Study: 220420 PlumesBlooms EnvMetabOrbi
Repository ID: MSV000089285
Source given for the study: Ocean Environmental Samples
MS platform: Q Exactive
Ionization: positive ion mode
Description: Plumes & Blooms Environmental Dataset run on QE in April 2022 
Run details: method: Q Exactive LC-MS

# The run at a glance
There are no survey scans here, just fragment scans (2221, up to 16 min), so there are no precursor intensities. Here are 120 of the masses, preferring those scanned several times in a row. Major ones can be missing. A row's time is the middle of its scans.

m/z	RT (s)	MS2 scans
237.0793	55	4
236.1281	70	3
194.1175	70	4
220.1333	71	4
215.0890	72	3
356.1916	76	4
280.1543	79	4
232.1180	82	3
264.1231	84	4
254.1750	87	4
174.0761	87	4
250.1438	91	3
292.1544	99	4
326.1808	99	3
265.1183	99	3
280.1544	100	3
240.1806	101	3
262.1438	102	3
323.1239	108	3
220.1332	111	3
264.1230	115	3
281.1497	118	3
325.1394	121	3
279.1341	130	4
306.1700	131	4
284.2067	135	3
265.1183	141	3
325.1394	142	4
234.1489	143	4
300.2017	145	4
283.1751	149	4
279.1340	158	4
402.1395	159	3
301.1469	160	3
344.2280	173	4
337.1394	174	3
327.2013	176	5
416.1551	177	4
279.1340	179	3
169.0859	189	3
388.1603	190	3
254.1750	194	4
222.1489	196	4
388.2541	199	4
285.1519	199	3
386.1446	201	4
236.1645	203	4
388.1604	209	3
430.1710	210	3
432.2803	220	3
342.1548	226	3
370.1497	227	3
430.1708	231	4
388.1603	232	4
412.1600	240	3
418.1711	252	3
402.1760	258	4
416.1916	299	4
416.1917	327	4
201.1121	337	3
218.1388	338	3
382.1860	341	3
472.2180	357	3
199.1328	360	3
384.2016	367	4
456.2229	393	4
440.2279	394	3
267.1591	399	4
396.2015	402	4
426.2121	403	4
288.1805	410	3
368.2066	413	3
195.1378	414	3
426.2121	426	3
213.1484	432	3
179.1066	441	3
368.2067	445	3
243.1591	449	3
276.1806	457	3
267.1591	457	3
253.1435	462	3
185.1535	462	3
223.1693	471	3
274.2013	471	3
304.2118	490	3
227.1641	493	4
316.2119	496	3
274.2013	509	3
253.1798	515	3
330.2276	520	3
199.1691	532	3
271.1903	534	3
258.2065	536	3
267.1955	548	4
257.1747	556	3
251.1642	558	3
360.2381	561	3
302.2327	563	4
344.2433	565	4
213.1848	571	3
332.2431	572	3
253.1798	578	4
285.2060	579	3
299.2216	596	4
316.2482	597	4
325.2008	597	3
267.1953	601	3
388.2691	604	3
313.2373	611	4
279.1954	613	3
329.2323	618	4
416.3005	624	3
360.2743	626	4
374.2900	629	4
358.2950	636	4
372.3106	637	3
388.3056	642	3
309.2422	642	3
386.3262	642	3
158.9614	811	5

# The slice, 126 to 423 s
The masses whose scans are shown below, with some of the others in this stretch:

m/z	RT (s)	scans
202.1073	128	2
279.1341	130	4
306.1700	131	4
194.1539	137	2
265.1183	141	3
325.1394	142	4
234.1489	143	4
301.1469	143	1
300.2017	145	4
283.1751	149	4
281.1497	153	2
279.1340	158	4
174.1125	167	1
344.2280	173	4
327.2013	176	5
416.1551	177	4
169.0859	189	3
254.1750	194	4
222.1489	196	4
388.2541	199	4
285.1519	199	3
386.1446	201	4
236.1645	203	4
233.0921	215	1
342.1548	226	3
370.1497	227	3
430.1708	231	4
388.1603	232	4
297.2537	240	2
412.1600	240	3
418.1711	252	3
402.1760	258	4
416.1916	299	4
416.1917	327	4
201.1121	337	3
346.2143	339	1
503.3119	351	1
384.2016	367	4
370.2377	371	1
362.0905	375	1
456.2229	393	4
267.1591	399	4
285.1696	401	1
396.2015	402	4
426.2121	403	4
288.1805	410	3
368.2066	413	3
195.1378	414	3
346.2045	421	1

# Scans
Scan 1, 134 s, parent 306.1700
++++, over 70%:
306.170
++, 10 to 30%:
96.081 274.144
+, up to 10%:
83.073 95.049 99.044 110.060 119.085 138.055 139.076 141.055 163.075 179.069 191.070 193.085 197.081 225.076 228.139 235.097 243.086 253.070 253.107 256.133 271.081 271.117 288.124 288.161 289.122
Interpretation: Tentatively COC1CC=C2CCN3CCCC4(O)COC(=O)C=C4C23C1 or a related isomer (C17H23NO4, [M+H]+).
Peak formulas, by exact mass:
306.170 = precursor
274.144 = C16H20NO3+ loss of CH4O
256.133 = C16H18NO2+
235.097 = C13H15O4+ loss of C4H9N
228.139 = C15H18NO+ loss of C2H6O3
197.081 = C10H13O4+ loss of C7H11N
193.085 = C11H13O3+ loss of C6H11NO
191.070 = C11H11O3+ loss of C6H13NO
179.069 = C10H11O3+ loss of C7H13NO
163.075 = C10H11O2+ loss of C7H13NO2
141.055 = C7H9O3+ loss of C10H15NO
139.076 = C8H11O2+ loss of C9H13NO2
138.055 = C7H8NO2+ loss of C10H16O2
119.085 = C9H11+ loss of C8H13NO4
110.060 = C6H8NO+ loss of C11H16O3
99.044 = C5H7O2+
96.081 = C6H10N+
95.049 = C6H7O+
Structure candidates for C17H23NO4 [M+H]+, most likely first:
19% COC1CC=C2CCN3CCCC4(O)COC(=O)C=C4C23C1
81% something else

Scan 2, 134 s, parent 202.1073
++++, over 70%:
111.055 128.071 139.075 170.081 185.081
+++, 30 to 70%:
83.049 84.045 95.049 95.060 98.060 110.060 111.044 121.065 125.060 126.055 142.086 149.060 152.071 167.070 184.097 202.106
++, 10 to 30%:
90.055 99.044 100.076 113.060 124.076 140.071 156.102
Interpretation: Ion formula C9H16NO4+; adduct and structure open.
Peak formulas, by exact mass:
202.106 = precursor
185.081 = C9H13O4+ loss of NH3
184.097 = C9H14NO3+ loss of H2O
170.081 = C8H12NO3+ loss of CH4O
167.070 = C9H11O3+ loss of H2O + NH3
156.102 = C8H14NO2+ loss of CH2O2
152.071 = C8H10NO2+
149.060 = C9H9O2+ loss of 2 H2O + NH3
142.086 = C7H12NO2+ loss of C2H4O2
140.071 = C7H10NO2+ loss of C2H6O2
139.075 = C8H11O2+ loss of CH5NO2
128.071 = C6H10NO2+ loss of C3H6O2
126.055 = C6H8NO2+ loss of C3H8O2
125.060 = C7H9O2+ loss of C2H7NO2
124.076 = C7H10NO+ loss of C2H6O3
121.065 = C8H9O+
111.044 = C6H7O2+ loss of C3H9NO2
110.060 = C6H8NO+ loss of C3H8O3
100.076 = C5H10NO+ loss of C4H6O3
99.044 = C5H7O2+ loss of C4H9NO2
98.060 = C5H8NO+ loss of C4H8O3
95.049 = C6H7O+ loss of C3H9NO3
90.055 = C3H8NO2+ loss of C6H8O2
84.045 = C4H6NO+ loss of C5H10O3
83.049 = C5H7O+ loss of C4H9NO3

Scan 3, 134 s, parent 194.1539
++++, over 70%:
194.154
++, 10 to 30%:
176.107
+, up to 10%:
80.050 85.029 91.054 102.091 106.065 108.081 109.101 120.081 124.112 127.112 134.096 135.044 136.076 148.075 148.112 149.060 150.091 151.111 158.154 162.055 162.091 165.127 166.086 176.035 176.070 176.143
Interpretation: Ion C12H20NO+, likely [M+H]+ of C12H19NO; structure open.

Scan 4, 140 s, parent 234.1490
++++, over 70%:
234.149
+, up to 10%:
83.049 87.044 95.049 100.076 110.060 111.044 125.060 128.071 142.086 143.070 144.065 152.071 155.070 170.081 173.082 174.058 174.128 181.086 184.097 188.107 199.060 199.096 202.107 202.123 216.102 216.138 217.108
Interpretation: Ion formula C14H20NO2+; adduct and structure open.
Peak formulas, by exact mass:
234.149 = precursor
216.138 = C14H18NO+ loss of H2O
202.123 = C13H16NO+ loss of CH4O
188.107 = C12H14NO+ loss of C2H6O
174.128 = C12H16N+ loss of C2H4O2
152.071 = C8H10NO2+ loss of C6H10
142.086 = C7H12NO2+ loss of C7H8
128.071 = C6H10NO2+ loss of C8H10
125.060 = C7H9O2+ loss of C7H11N
111.044 = C6H7O2+ loss of C8H13N
110.060 = C6H8NO+ loss of C8H12O
100.076 = C5H10NO+ loss of C9H10O
95.049 = C6H7O+ loss of C8H13NO
87.044 = C4H7O2+ loss of C10H13N
83.049 = C5H7O+ loss of C9H13NO

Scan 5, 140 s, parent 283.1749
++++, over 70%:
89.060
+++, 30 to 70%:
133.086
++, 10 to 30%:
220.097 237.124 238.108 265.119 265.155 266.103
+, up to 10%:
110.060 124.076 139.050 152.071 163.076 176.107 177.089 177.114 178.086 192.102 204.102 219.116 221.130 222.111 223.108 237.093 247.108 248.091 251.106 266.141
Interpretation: Fragments with one fitting formula: 152.071 C8H10NO2+, 139.050 C6H7N2O2+, 133.086 C6H13O3+, 124.076 C7H10NO+, 89.060 C4H9O2+. Formula: undetermined. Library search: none.

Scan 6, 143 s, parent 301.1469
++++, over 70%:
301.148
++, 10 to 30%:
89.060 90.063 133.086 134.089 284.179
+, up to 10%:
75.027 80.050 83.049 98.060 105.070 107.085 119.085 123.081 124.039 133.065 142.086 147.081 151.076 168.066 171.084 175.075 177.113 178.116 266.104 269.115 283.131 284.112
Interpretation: Tentative composition C14H22NO6+. The selected precursor is its M+1 isotope peak.

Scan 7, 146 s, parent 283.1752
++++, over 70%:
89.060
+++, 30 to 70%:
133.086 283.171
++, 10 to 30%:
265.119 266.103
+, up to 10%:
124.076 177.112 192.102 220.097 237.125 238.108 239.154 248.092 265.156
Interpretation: Fragments with one fitting formula: 133.086 C6H13O3+, 89.060 C4H9O2+. Ranked ion formulas (unconfirmed): C12H27O7+ 0.26. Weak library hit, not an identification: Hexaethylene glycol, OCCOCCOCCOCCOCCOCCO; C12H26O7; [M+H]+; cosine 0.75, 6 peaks.

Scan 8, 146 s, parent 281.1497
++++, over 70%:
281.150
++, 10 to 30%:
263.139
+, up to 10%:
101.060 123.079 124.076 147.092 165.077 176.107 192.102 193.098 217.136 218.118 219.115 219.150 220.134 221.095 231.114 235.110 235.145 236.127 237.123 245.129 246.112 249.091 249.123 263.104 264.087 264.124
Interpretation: Tentative composition C14H21N2O4+.
Peak formulas, by exact mass:
281.150 = precursor
263.139 = C14H19N2O3+ loss of H2O
249.123 = C13H17N2O3+ loss of CH4O
246.112 = C14H16NO3+ loss of H2O + NH3
245.129 = C14H17N2O2+ loss of 2 H2O
237.123 = C12H17N2O3+ loss of C2H4O
235.145 = C13H19N2O2+ loss of CH2O2
219.150 = C13H19N2O+ loss of CH2O3
218.118 = C13H16NO2+ loss of CH5NO2
193.098 = C10H13N2O2+ loss of C4H8O2
192.102 = C11H14NO2+ loss of C3H7NO2
176.107 = C11H14NO+ loss of C3H7NO3
147.092 = C9H11N2+ loss of C5H10O4
124.076 = C7H10NO+ loss of C7H11NO3
101.060 = C5H9O2+ loss of C9H12N2O2

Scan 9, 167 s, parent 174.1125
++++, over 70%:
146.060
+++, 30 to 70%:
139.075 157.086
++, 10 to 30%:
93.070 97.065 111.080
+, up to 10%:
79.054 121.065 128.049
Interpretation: Ion C8H16NO3+, likely [M+NH4]+ of C8H12O3; structure open.
Peak formulas, by exact mass:
157.086 = C8H13O3+ loss of NH3
139.075 = C8H11O2+ loss of H2O + NH3
121.065 = C8H9O+ loss of 2 H2O + NH3
111.080 = C7H11O+ loss of CH5NO2
97.065 = C6H9O+ loss of C2H7NO2
93.070 = C7H9+
79.054 = C6H7+

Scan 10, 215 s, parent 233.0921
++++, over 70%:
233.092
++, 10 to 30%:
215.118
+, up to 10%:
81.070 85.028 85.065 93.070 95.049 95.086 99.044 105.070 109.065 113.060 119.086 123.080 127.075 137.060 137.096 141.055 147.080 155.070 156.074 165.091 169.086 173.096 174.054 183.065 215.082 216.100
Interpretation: Tentative composition C12H13N2O3+.
Peak formulas, by exact mass:
233.092 = precursor
215.082 = C12H11N2O2+ loss of H2O
174.054 = C10H8NO2+ loss of C2H5NO
165.091 = C10H13O2+ loss of C2N2O
155.070 = C8H11O3+ loss of C4H2N2
147.080 = C10H11O+ loss of C2H2N2O2
141.055 = C7H9O3+ loss of C5H4N2
137.096 = C9H13O+ loss of C3N2O2
137.060 = C8H9O2+ loss of C4H4N2O
123.080 = C8H11O+ loss of C4H2N2O2
119.086 = C9H11+ loss of C3H2N2O3
113.060 = C6H9O2+ loss of C6H4N2O
109.065 = C7H9O+ loss of C5H4N2O2
105.070 = C8H9+ loss of C4H4N2O3
99.044 = C5H7O2+ loss of C7H6N2O
95.049 = C6H7O+ loss of C6H6N2O2
93.070 = C7H9+ loss of C5H4N2O3
85.065 = C5H9O+ loss of C7H4N2O2
85.028 = C4H5O2+ loss of C8H8N2O
81.070 = C6H9+ loss of C6H4N2O3

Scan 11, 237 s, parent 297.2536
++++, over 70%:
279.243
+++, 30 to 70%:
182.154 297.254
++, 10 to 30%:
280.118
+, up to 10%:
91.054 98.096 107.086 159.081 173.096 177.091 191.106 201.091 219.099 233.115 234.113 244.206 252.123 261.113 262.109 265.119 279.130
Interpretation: Tentative composition C17H33N2O2+.
Peak formulas, by exact mass:
297.254 = precursor
279.243 = C17H31N2O+ loss of H2O
182.154 = C11H20NO+ loss of C6H13NO
98.096 = C6H12N+ loss of C11H21NO2

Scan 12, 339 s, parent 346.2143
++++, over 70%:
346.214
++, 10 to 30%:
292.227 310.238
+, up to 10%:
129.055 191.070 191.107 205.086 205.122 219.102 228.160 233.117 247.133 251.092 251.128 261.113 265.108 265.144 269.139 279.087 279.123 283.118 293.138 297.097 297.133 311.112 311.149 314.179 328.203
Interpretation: Losses from the precursor: H2O to 328.203, HCl to 310.238. Fragments with one fitting formula: 129.055 C6H9O3+. Formula: undetermined. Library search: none.

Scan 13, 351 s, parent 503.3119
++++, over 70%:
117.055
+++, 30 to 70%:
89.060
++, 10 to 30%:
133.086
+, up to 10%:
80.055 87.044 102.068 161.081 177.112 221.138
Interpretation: Fragments with one fitting formula: 161.081 C7H13O4+, 133.086 C6H13O3+, 117.055 C5H9O3+, 89.060 C4H9O2+, 87.044 C4H7O2+. Formula: undetermined. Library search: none.

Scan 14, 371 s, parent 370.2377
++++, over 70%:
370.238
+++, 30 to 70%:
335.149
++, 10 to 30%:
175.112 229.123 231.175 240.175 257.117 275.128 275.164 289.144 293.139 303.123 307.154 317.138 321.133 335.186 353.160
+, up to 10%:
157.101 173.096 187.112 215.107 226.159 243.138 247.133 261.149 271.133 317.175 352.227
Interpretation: Tentative composition C23H32NO3+.
Peak formulas, by exact mass:
370.238 = precursor
352.227 = C23H30NO2+ loss of H2O
275.164 = C17H23O3+ loss of C6H9N
271.133 = C17H19O3+ loss of C6H13N
261.149 = C16H21O3+ loss of C7H11N
257.117 = C16H17O3+ loss of C7H15N
247.133 = C15H19O3+ loss of C8H13N
243.138 = C16H19O2+ loss of C7H13NO
240.175 = C17H22N+ loss of C6H10O3
231.175 = C16H23O+ loss of C7H9NO2
229.123 = C15H17O2+ loss of C8H15NO
226.159 = C16H20N+ loss of C7H12O3
215.107 = C14H15O2+ loss of C9H17NO
187.112 = C13H15O+ loss of C10H17NO2
175.112 = C12H15O+ loss of C11H17NO2
173.096 = C12H13O+ loss of C11H19NO2
157.101 = C12H13+

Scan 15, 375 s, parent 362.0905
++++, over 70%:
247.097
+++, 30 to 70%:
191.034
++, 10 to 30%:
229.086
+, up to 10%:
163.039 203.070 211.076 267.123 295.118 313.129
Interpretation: Tentative composition C14H20NO8S+. Much of the strong signal is not assigned to this ion.

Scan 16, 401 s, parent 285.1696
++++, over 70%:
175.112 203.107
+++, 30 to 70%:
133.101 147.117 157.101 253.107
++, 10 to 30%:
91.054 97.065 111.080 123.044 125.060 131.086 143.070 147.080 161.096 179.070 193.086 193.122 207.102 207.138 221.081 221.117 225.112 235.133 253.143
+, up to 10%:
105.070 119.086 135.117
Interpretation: Ion C15H25O5+, likely [M+H]+ of C15H24O5; structure open.
Peak formulas, by exact mass:
253.143 = C14H21O4+ loss of CH4O
235.133 = C14H19O3+
225.112 = C12H17O4+ loss of C3H8O
221.117 = C13H17O3+
207.138 = C13H19O2+ loss of C2H6O3
207.102 = C12H15O3+
203.107 = C13H15O2+
193.122 = C12H17O2+ loss of C3H8O3
175.112 = C12H15O+
157.101 = C12H13+
147.117 = C11H15+ loss of C4H10O5
147.080 = C10H11O+
143.070 = C7H11O3+ loss of C8H14O2
135.117 = C10H15+ loss of C5H10O5
133.101 = C10H13+ loss of C5H12O5
131.086 = C10H11+
125.060 = C7H9O2+ loss of C8H16O3
123.044 = C7H7O2+ loss of C8H18O3
119.086 = C9H11+ loss of C6H14O5
111.080 = C7H11O+ loss of C8H14O4
105.070 = C8H9+ loss of C7H16O5
97.065 = C6H9O+ loss of C9H16O4
91.054 = C7H7+ loss of C8H18O5

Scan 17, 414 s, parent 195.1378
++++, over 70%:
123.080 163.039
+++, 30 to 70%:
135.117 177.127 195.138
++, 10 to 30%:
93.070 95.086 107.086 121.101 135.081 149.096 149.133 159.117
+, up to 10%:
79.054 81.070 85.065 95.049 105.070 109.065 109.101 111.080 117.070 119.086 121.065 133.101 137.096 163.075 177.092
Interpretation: Ion formula C12H19O2+; adduct and structure open.
Peak formulas, by exact mass:
195.138 = precursor
177.127 = C12H17O+ loss of H2O
159.117 = C12H15+ loss of 2 H2O
149.133 = C11H17+ loss of CH2O2
149.096 = C10H13O+ loss of C2H6O
137.096 = C9H13O+ loss of C3H6O
135.117 = C10H15+ loss of C2H4O2
135.081 = C9H11O+ loss of C3H8O
133.101 = C10H13+ loss of C2H6O2
123.080 = C8H11O+ loss of C4H8O
121.101 = C9H13+ loss of C3H6O2
121.065 = C8H9O+ loss of C4H10O
119.086 = C9H11+ loss of C3H8O2
117.070 = C9H9+
111.080 = C7H11O+ loss of C5H8O
109.101 = C8H13+ loss of C4H6O2
109.065 = C7H9O+ loss of C5H10O
107.086 = C8H11+ loss of C4H8O2
105.070 = C8H9+ loss of C4H10O2
95.086 = C7H11+ loss of C5H8O2
95.049 = C6H7O+ loss of C6H12O
93.070 = C7H9+ loss of C5H10O2
85.065 = C5H9O+ loss of C7H10O
81.070 = C6H9+ loss of C6H10O2
79.054 = C6H7+ loss of C6H12O2

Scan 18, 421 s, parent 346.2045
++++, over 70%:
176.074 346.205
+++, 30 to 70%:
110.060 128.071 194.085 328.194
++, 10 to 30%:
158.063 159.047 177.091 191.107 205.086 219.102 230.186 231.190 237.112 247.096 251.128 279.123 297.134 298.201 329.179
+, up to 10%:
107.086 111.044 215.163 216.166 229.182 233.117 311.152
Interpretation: Losses from the precursor: NH3 to 329.179, H2O to 328.194, CH4S to 298.201. Ranked ion formulas (unconfirmed): C17H32NO4S+ 0.88. If right, neutral C17H31NO4S, [M+H]+. Under C17H32NO4S+: assigned product ions: 329.179 C17H29O4S+, 328.194 C17H30NO3S+, 298.201 C16H28NO4+, 194.085 C7H16NO3S+, 177.091 C11H13O2+, 176.074 C7H14NO2S+, 159.047 C7H11O2S+, 158.063 C7H12NOS+, 128.071 C6H10NO2+, 111.044 C6H7O2+, 110.060 C6H8NO+, 107.086 C8H11+. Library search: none.

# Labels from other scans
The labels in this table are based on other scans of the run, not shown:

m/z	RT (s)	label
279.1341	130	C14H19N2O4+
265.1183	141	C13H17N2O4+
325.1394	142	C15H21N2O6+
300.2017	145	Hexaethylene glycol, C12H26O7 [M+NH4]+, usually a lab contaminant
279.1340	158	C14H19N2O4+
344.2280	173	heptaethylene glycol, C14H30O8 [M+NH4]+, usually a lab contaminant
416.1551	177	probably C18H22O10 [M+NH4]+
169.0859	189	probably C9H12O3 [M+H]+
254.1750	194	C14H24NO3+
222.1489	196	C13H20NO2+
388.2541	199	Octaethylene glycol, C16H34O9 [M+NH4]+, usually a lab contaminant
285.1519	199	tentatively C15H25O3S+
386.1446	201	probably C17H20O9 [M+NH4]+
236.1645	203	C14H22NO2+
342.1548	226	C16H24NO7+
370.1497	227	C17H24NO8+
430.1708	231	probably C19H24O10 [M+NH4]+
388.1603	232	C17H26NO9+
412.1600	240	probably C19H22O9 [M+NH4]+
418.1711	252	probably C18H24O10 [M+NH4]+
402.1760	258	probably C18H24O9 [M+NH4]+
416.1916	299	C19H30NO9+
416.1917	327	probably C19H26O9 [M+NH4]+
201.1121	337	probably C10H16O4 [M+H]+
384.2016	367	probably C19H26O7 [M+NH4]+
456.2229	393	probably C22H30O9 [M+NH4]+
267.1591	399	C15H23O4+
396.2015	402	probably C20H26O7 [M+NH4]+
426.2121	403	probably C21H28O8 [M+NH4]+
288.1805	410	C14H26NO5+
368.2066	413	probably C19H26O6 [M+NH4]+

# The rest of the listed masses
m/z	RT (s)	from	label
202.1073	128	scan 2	C9H16NO4+
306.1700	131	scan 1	tentatively COC1CC=C2CCN3CCCC4(O)COC(=O)C=C4C23C1 or an isomer, C17H23NO4 [M+H]+
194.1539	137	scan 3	probably C12H19NO [M+H]+
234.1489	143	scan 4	C14H20NO2+
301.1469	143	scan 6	perhaps an isotope peak of C14H22NO6+
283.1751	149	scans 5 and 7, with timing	probably [M+H]+ of the molecule that gives 300.2017 (Hexaethylene glycol), usually a lab contaminant
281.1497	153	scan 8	tentatively C14H21N2O4+
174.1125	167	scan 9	probably C8H12O3 [M+NH4]+
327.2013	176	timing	probably [M+H]+ of the molecule that gives 344.2280 (heptaethylene glycol), usually a lab contaminant
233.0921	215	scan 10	tentatively C12H13N2O3+
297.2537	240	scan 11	tentatively C17H33N2O2+
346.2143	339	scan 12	unassigned
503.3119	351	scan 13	unassigned
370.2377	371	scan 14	tentatively C23H32NO3+
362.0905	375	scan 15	tentatively C14H20NO8S+ (the spectrum may be mixed)
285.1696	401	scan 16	probably C15H24O5 [M+H]+
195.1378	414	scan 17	C12H19O2+
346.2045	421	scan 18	unassigned

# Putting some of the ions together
- At 145 s, 2 masses probably come from one molecule, Hexaethylene glycol (C12H26O7), usually a lab contaminant: 300.2017 [M+NH4]+ and 283.1751 [M+H]+.
- At 173 s, 2 masses probably come from one molecule, heptaethylene glycol (C14H30O8), usually a lab contaminant: 344.2280 [M+NH4]+ and 327.2013 [M+H]+.